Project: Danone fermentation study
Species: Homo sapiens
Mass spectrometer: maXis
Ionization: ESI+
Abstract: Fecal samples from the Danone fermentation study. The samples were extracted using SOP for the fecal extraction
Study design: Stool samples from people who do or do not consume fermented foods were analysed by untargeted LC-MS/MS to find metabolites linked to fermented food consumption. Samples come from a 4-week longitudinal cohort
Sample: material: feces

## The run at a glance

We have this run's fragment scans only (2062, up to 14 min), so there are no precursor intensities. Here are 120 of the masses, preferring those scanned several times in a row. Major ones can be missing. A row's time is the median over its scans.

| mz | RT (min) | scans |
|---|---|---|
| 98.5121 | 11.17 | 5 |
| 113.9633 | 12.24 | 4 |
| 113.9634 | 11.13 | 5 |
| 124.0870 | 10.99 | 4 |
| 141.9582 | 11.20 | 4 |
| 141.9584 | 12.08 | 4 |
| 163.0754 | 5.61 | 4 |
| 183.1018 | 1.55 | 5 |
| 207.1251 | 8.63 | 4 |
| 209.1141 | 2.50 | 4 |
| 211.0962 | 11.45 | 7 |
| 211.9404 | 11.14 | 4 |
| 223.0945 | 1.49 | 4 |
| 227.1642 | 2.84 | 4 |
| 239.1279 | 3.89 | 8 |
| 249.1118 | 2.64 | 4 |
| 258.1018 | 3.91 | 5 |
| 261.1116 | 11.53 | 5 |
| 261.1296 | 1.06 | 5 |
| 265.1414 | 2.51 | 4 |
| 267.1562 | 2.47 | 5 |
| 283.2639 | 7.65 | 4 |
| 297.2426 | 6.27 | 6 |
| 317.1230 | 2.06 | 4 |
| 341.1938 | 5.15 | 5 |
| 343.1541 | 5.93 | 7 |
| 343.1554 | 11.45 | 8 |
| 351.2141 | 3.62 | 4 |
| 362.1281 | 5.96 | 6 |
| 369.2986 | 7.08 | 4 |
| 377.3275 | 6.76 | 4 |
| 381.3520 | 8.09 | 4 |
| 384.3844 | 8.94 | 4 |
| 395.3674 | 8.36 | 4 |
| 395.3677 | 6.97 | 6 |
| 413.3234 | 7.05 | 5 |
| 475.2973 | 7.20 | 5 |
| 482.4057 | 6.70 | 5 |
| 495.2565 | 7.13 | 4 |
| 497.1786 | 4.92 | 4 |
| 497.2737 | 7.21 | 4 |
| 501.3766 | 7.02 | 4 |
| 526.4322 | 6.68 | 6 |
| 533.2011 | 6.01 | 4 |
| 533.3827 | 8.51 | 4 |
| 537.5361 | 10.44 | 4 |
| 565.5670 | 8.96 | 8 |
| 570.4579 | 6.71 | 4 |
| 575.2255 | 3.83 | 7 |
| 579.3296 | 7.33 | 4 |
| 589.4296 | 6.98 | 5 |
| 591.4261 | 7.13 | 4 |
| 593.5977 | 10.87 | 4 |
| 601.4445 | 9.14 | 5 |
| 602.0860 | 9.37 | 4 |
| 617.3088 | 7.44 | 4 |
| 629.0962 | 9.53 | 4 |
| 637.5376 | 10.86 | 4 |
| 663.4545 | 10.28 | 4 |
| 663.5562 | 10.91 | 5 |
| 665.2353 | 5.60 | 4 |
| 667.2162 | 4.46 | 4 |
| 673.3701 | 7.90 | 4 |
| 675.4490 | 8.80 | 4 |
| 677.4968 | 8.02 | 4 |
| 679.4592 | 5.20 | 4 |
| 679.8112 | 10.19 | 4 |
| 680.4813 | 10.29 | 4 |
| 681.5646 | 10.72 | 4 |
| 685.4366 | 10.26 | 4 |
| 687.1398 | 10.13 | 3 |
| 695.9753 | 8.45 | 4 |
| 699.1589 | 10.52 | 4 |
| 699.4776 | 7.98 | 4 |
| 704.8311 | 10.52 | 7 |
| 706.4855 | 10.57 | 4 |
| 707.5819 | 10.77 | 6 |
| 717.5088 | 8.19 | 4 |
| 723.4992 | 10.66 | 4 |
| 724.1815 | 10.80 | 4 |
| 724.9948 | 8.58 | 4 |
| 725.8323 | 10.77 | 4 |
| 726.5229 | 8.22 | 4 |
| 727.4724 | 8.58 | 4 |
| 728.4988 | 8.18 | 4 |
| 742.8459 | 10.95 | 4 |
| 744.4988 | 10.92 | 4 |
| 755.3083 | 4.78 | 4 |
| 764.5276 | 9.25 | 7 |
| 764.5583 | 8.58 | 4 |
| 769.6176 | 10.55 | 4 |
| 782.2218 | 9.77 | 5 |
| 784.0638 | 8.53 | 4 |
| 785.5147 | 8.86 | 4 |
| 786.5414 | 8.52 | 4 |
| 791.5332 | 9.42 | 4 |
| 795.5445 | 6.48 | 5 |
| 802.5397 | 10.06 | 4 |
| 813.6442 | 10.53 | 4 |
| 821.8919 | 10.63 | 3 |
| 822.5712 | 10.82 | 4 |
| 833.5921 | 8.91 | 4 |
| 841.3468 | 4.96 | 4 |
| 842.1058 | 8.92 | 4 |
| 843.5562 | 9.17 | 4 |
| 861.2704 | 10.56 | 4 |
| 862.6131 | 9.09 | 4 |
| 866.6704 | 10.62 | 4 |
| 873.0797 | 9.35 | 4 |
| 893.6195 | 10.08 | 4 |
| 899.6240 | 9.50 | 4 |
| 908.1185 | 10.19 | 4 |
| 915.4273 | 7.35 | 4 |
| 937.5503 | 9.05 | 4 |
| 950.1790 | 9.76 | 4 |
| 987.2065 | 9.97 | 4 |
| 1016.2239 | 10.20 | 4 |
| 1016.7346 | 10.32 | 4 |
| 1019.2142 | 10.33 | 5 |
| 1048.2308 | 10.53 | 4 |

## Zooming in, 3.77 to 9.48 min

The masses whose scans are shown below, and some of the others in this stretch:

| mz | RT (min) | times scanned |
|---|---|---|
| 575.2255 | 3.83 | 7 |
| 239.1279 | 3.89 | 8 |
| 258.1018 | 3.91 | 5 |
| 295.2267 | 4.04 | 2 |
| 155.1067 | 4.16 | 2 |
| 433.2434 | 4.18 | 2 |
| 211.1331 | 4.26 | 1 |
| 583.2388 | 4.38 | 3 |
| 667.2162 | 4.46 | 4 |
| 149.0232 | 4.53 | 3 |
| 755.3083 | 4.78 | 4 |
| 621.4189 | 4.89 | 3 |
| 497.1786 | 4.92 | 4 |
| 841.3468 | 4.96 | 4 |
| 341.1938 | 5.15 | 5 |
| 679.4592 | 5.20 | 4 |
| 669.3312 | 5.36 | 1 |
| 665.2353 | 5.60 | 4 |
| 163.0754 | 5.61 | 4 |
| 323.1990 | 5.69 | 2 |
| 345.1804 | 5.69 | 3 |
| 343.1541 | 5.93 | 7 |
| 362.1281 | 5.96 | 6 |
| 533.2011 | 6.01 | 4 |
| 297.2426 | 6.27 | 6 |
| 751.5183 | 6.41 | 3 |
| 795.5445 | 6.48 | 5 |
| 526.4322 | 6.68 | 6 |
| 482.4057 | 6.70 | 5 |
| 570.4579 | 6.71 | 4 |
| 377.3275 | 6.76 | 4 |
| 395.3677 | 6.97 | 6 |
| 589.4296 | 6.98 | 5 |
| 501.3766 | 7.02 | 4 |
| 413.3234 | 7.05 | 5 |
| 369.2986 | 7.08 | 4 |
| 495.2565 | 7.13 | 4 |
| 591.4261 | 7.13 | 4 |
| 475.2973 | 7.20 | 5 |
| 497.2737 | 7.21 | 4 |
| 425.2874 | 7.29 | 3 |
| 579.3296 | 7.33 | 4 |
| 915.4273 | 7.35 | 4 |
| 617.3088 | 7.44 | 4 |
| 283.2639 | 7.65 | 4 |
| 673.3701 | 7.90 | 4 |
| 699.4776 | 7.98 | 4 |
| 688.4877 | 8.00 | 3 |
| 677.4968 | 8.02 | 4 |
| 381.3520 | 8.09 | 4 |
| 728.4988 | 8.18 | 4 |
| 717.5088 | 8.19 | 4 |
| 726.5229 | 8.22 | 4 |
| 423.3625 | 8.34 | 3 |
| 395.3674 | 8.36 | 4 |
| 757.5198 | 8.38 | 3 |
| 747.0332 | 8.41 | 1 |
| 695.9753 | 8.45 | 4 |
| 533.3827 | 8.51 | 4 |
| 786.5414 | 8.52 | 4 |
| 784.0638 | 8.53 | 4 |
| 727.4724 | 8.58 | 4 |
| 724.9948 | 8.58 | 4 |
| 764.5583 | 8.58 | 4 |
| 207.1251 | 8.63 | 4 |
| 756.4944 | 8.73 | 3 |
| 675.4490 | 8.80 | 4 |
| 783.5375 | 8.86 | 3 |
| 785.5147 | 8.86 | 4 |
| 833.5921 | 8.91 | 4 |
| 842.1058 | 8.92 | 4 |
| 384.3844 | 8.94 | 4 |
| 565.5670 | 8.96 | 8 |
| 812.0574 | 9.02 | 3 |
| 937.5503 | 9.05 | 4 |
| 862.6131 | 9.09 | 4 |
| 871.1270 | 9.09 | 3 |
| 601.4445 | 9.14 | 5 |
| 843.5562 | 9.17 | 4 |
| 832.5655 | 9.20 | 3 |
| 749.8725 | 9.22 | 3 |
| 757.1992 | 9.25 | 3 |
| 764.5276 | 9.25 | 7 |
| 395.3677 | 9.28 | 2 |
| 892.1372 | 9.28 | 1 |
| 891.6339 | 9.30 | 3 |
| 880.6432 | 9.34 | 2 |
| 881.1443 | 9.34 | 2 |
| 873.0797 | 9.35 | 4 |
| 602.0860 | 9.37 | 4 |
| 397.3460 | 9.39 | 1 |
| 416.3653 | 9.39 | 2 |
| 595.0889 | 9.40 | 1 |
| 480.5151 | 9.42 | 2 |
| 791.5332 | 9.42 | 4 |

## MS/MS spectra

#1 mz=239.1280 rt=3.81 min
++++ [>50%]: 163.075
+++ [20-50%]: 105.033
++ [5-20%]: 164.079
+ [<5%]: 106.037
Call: Likely formula C13H18O4 ([M+H]+, ion C13H19O4+). Class: Benzene and substituted derivatives.

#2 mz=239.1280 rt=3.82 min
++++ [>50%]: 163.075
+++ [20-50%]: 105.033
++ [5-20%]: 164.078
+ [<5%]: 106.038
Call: Likely formula C13H18O4 ([M+H]+, ion C13H19O4+).

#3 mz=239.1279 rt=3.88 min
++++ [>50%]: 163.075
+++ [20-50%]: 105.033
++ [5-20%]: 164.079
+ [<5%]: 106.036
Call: Likely formula C13H18O4 ([M+H]+, ion C13H19O4+). Class: Benzene and substituted derivatives.

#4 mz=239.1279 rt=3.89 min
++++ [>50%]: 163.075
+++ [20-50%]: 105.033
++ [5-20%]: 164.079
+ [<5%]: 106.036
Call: Likely formula C13H18O4 ([M+H]+, ion C13H19O4+).

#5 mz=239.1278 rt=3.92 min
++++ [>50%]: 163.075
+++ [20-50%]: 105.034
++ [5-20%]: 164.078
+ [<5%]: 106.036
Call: Likely formula C13H18O4 ([M+H]+, ion C13H19O4+). Class: Benzene and substituted derivatives.

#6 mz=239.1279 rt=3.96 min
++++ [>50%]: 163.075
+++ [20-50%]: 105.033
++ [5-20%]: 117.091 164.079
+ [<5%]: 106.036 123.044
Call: Likely formula C13H18O4 ([M+H]+, ion C13H19O4+). Class: Benzene and substituted derivatives.

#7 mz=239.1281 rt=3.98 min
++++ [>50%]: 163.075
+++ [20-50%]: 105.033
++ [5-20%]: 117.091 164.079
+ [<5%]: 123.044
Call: Likely formula C13H18O4 ([M+H]+, ion C13H19O4+). Class: Benzene and substituted derivatives.

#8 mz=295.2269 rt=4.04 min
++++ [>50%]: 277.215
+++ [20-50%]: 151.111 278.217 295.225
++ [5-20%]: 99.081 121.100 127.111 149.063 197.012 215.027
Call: The ion is C18H31O3+.

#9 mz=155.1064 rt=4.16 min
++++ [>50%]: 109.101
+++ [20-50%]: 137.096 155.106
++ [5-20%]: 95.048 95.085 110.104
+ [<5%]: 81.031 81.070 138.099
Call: Likely formula C9H14O2 ([M+H]+, ion C9H15O2+).
Ranked candidates for C9H14O2 [M+H]+:
  2-nonen-4-olide, CCCCCC1C=CC(=O)O1 (0.43)
  2-butan-2-yl-2,3-dihydropyran-6-one, CCC(C)C1CC=CC(=O)O1 (0.05)
  2-butyl-3-methyl-2H-furan-5-one, CCCCC1OC(=O)C=C1C (0.03)
  other (0.49)

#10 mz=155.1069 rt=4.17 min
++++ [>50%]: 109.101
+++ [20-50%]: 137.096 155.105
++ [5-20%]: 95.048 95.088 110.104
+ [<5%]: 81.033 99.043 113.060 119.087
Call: Likely formula C9H14O2 ([M+H]+, ion C9H15O2+).
Ranked candidates for C9H14O2 [M+H]+:
  2-nonen-4-olide, CCCCCC1C=CC(=O)O1 (0.43)
  2-butan-2-yl-2,3-dihydropyran-6-one, CCC(C)C1CC=CC(=O)O1 (0.05)
  2-butyl-3-methyl-2H-furan-5-one, CCCCC1OC(=O)C=C1C (0.03)
  other (0.49)

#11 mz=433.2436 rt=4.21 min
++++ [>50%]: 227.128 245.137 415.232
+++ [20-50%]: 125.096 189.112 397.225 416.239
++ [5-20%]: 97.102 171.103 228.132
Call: Ion formula probably C21H37O9+.

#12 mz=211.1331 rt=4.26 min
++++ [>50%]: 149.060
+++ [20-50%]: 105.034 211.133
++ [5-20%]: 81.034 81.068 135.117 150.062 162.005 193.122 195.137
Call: Likely formula C12H18O3 ([M+H]+, ion C12H19O3+).

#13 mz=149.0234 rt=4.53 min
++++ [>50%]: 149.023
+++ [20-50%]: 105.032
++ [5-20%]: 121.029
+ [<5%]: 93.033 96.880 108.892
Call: The ion is C8H5O3+.

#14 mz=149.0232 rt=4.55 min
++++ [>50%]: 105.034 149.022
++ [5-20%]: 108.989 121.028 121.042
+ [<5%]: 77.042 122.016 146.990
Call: The ion is C8H5O3+.

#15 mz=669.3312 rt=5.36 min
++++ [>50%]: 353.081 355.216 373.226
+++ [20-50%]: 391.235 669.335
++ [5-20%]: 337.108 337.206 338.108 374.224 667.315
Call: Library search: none. No confident formula.

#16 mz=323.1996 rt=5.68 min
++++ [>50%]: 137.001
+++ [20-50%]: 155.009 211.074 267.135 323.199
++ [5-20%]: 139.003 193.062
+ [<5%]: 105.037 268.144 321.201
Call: Ion formula probably C15H32O5P+. This scan alone may not settle the call.
Ranked candidates for C15H31O5P [M+H]+:
  (1-dodecoxy-1-oxopropan-2-yl)phosphonic acid, CCCCCCCCCCCCOC(=O)C(C)P(=O)(O)O (0.13)
  butyl 3-dibutoxyphosphorylpropanoate, CCCCOC(=O)CCP(=O)(OCCCC)OCCCC (0.04)
  other (0.83)

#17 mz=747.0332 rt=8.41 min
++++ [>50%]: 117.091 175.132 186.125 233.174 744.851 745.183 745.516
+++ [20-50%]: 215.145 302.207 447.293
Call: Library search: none. No confident formula. By mass alone: 117.091 C6H13O2+.

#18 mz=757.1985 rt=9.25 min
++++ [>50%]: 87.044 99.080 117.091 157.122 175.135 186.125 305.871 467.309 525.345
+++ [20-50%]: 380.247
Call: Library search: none. No confident formula. By mass alone: 87.044 C4H7O2+.

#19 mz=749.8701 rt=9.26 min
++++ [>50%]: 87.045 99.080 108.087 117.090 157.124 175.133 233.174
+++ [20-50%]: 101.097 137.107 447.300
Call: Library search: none. No confident formula. By mass alone: 137.107 C8H13N2+, 101.097 C6H13O+.

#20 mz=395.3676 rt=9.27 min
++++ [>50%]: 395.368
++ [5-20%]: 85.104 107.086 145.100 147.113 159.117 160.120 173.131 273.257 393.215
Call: Ion formula probably C29H47+.

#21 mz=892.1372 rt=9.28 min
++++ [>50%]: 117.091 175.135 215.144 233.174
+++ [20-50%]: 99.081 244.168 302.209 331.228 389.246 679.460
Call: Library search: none. No confident formula. By mass alone: 99.081 C6H11O+.

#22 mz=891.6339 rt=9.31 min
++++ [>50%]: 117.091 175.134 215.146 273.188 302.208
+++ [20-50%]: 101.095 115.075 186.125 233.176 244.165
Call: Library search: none. No confident formula. By mass alone: 115.075 C6H11O2+.

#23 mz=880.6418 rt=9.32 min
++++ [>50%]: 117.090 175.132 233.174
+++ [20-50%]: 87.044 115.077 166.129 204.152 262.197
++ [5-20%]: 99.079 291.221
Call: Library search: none. No confident formula. By mass alone: 87.044 C4H7O2+.

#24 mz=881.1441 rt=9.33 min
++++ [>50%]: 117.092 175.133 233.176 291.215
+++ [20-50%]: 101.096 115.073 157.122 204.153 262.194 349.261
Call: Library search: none. No confident formula. By mass alone: 117.092 C6H13O2+, 101.096 C6H13O+.

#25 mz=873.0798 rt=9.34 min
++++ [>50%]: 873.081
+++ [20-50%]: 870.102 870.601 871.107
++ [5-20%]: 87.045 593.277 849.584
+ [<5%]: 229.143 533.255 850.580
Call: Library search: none. No confident formula. By mass alone: 87.045 C4H7O2+.

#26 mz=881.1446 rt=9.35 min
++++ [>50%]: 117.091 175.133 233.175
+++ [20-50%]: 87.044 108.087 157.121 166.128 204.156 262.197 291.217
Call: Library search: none. No confident formula. By mass alone: 117.091 C6H13O2+, 87.044 C4H7O2+.

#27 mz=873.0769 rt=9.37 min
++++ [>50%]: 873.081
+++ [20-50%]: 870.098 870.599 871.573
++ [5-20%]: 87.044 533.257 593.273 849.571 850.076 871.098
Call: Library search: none. No confident formula. By mass alone: 87.044 C4H7O2+.

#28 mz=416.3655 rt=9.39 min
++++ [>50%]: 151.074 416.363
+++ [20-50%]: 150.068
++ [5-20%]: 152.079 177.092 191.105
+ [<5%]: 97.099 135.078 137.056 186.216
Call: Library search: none. Formula candidates: C24H51NO2P+, score 0.10.

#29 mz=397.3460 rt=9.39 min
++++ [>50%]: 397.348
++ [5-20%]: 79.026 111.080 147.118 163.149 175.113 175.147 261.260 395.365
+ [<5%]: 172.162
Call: Ion formula probably C28H45O+.

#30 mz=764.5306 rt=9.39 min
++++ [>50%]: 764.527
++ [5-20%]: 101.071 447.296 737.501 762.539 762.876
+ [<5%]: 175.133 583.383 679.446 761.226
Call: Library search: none. No confident formula. By mass alone: 101.071 C4H9N2O+.

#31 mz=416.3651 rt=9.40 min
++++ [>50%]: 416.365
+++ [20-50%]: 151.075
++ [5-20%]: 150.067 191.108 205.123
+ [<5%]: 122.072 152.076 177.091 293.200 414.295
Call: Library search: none. Formula candidates: C24H51NO2P+, score 0.10.

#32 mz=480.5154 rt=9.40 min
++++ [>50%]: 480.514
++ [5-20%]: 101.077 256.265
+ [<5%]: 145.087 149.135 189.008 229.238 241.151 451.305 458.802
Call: Ion formula probably C32H66NO+. This scan alone may not settle the call.

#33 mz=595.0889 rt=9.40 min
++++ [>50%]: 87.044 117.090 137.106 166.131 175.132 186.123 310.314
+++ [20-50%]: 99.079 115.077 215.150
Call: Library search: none. No confident formula. By mass alone: 137.106 C8H13N2+, 87.044 C4H7O2+.

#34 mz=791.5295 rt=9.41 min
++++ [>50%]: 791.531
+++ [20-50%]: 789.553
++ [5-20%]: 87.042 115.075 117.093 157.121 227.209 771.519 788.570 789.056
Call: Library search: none. No confident formula. Mass differences fit HF to 771.519. By mass alone: 115.075 C6H11O2+.

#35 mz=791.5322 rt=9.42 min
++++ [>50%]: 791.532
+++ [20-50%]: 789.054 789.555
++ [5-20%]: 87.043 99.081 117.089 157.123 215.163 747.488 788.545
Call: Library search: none. No confident formula. By mass alone: 157.123 C9H17O2+, 99.081 C6H11O+, 87.043 C4H7O2+.

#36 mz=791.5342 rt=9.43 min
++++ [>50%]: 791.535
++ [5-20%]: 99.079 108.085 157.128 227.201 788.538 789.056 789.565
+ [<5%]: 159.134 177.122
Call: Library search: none. No confident formula.

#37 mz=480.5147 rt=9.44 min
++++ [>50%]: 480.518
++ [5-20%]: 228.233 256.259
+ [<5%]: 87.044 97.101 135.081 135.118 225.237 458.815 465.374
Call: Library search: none. No confident formula. By mass alone: 135.081 C9H11O+, 97.101 C7H13+, 87.044 C4H7O2+.

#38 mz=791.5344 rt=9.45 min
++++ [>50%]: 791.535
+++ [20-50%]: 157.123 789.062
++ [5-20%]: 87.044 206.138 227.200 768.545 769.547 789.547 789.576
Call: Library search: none. No confident formula. By mass alone: 157.123 C9H17O2+, 87.044 C4H7O2+.

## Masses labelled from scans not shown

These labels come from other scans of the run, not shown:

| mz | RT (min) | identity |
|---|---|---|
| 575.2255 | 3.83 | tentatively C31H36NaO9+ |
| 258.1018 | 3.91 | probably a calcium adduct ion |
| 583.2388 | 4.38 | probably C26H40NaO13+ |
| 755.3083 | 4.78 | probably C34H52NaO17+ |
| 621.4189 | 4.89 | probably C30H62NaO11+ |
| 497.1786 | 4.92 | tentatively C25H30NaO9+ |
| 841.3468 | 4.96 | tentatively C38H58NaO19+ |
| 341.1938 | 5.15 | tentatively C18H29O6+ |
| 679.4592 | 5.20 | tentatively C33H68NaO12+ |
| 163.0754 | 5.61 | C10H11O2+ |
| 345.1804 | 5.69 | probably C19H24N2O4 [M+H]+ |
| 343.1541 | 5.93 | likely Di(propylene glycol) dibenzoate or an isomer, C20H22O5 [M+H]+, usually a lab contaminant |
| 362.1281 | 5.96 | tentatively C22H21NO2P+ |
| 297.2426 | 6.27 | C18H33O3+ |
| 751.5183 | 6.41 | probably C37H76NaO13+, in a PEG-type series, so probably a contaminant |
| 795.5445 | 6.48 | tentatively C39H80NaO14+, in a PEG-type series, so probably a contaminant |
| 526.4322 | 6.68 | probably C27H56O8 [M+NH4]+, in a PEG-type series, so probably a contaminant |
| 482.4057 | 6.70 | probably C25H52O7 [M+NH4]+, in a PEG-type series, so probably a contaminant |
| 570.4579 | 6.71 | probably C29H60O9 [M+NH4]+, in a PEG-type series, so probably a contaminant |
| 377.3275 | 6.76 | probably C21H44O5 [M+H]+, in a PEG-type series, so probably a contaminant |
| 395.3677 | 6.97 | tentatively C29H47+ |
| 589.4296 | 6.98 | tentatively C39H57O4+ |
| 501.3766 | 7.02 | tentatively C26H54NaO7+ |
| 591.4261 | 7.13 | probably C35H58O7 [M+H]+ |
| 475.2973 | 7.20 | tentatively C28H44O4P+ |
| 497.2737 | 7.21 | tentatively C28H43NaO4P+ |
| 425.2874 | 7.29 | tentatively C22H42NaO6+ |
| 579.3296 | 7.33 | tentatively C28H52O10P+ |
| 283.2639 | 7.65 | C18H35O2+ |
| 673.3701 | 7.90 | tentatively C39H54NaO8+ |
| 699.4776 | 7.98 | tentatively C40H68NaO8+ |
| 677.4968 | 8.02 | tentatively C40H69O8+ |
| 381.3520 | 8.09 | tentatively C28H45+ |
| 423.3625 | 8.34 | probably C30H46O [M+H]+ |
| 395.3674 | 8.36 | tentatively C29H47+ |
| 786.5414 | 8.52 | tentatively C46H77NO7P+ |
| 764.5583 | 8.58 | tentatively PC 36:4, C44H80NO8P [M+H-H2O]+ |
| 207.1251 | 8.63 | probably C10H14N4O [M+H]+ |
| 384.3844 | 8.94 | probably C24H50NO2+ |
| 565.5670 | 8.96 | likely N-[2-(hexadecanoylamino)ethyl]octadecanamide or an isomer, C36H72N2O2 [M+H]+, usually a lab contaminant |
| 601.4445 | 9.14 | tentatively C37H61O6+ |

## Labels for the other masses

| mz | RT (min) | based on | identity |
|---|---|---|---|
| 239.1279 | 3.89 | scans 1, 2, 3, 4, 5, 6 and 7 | probably C13H18O4 [M+H]+ |
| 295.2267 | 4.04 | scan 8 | C18H31O3+ |
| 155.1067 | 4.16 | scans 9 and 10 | probably C9H14O2 [M+H]+ |
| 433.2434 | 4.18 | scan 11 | tentatively C21H37O9+ |
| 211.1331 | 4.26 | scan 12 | probably C12H18O3 [M+H]+ |
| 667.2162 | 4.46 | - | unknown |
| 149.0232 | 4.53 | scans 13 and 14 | C8H5O3+ |
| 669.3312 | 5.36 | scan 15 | unknown |
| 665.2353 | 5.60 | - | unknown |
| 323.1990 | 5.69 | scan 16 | tentatively C15H32O5P+ |
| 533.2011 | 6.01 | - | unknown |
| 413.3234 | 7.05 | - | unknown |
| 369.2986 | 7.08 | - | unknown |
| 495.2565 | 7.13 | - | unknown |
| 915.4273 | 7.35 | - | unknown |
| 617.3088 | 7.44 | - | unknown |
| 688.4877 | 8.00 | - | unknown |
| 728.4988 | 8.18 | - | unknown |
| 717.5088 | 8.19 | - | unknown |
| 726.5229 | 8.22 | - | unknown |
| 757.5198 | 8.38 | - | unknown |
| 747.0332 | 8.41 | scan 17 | unknown |
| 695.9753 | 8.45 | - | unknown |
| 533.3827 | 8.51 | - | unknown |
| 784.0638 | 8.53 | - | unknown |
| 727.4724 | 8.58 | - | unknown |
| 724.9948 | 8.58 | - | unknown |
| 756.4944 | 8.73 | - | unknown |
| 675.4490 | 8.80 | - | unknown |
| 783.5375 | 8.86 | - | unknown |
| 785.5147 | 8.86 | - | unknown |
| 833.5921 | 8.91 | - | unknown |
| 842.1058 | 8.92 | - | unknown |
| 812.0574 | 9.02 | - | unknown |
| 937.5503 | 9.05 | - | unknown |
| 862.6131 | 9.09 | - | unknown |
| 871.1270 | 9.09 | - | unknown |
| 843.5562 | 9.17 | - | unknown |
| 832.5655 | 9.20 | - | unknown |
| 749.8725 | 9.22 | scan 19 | unknown |
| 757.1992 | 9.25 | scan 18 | unknown |
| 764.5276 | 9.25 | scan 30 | unknown |
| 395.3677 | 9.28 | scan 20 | tentatively C29H47+ |
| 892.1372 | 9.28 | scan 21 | unknown |
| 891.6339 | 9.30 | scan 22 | unknown |
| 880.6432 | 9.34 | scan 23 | unknown |
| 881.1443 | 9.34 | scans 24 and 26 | unknown |
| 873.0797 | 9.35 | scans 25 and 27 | unknown |
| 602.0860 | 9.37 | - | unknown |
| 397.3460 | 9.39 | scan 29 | tentatively C28H45O+ |
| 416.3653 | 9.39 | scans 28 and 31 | unknown |
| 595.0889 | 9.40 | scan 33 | unknown |
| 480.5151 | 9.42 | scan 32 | tentatively C32H66NO+ |
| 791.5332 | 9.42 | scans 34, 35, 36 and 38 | unknown |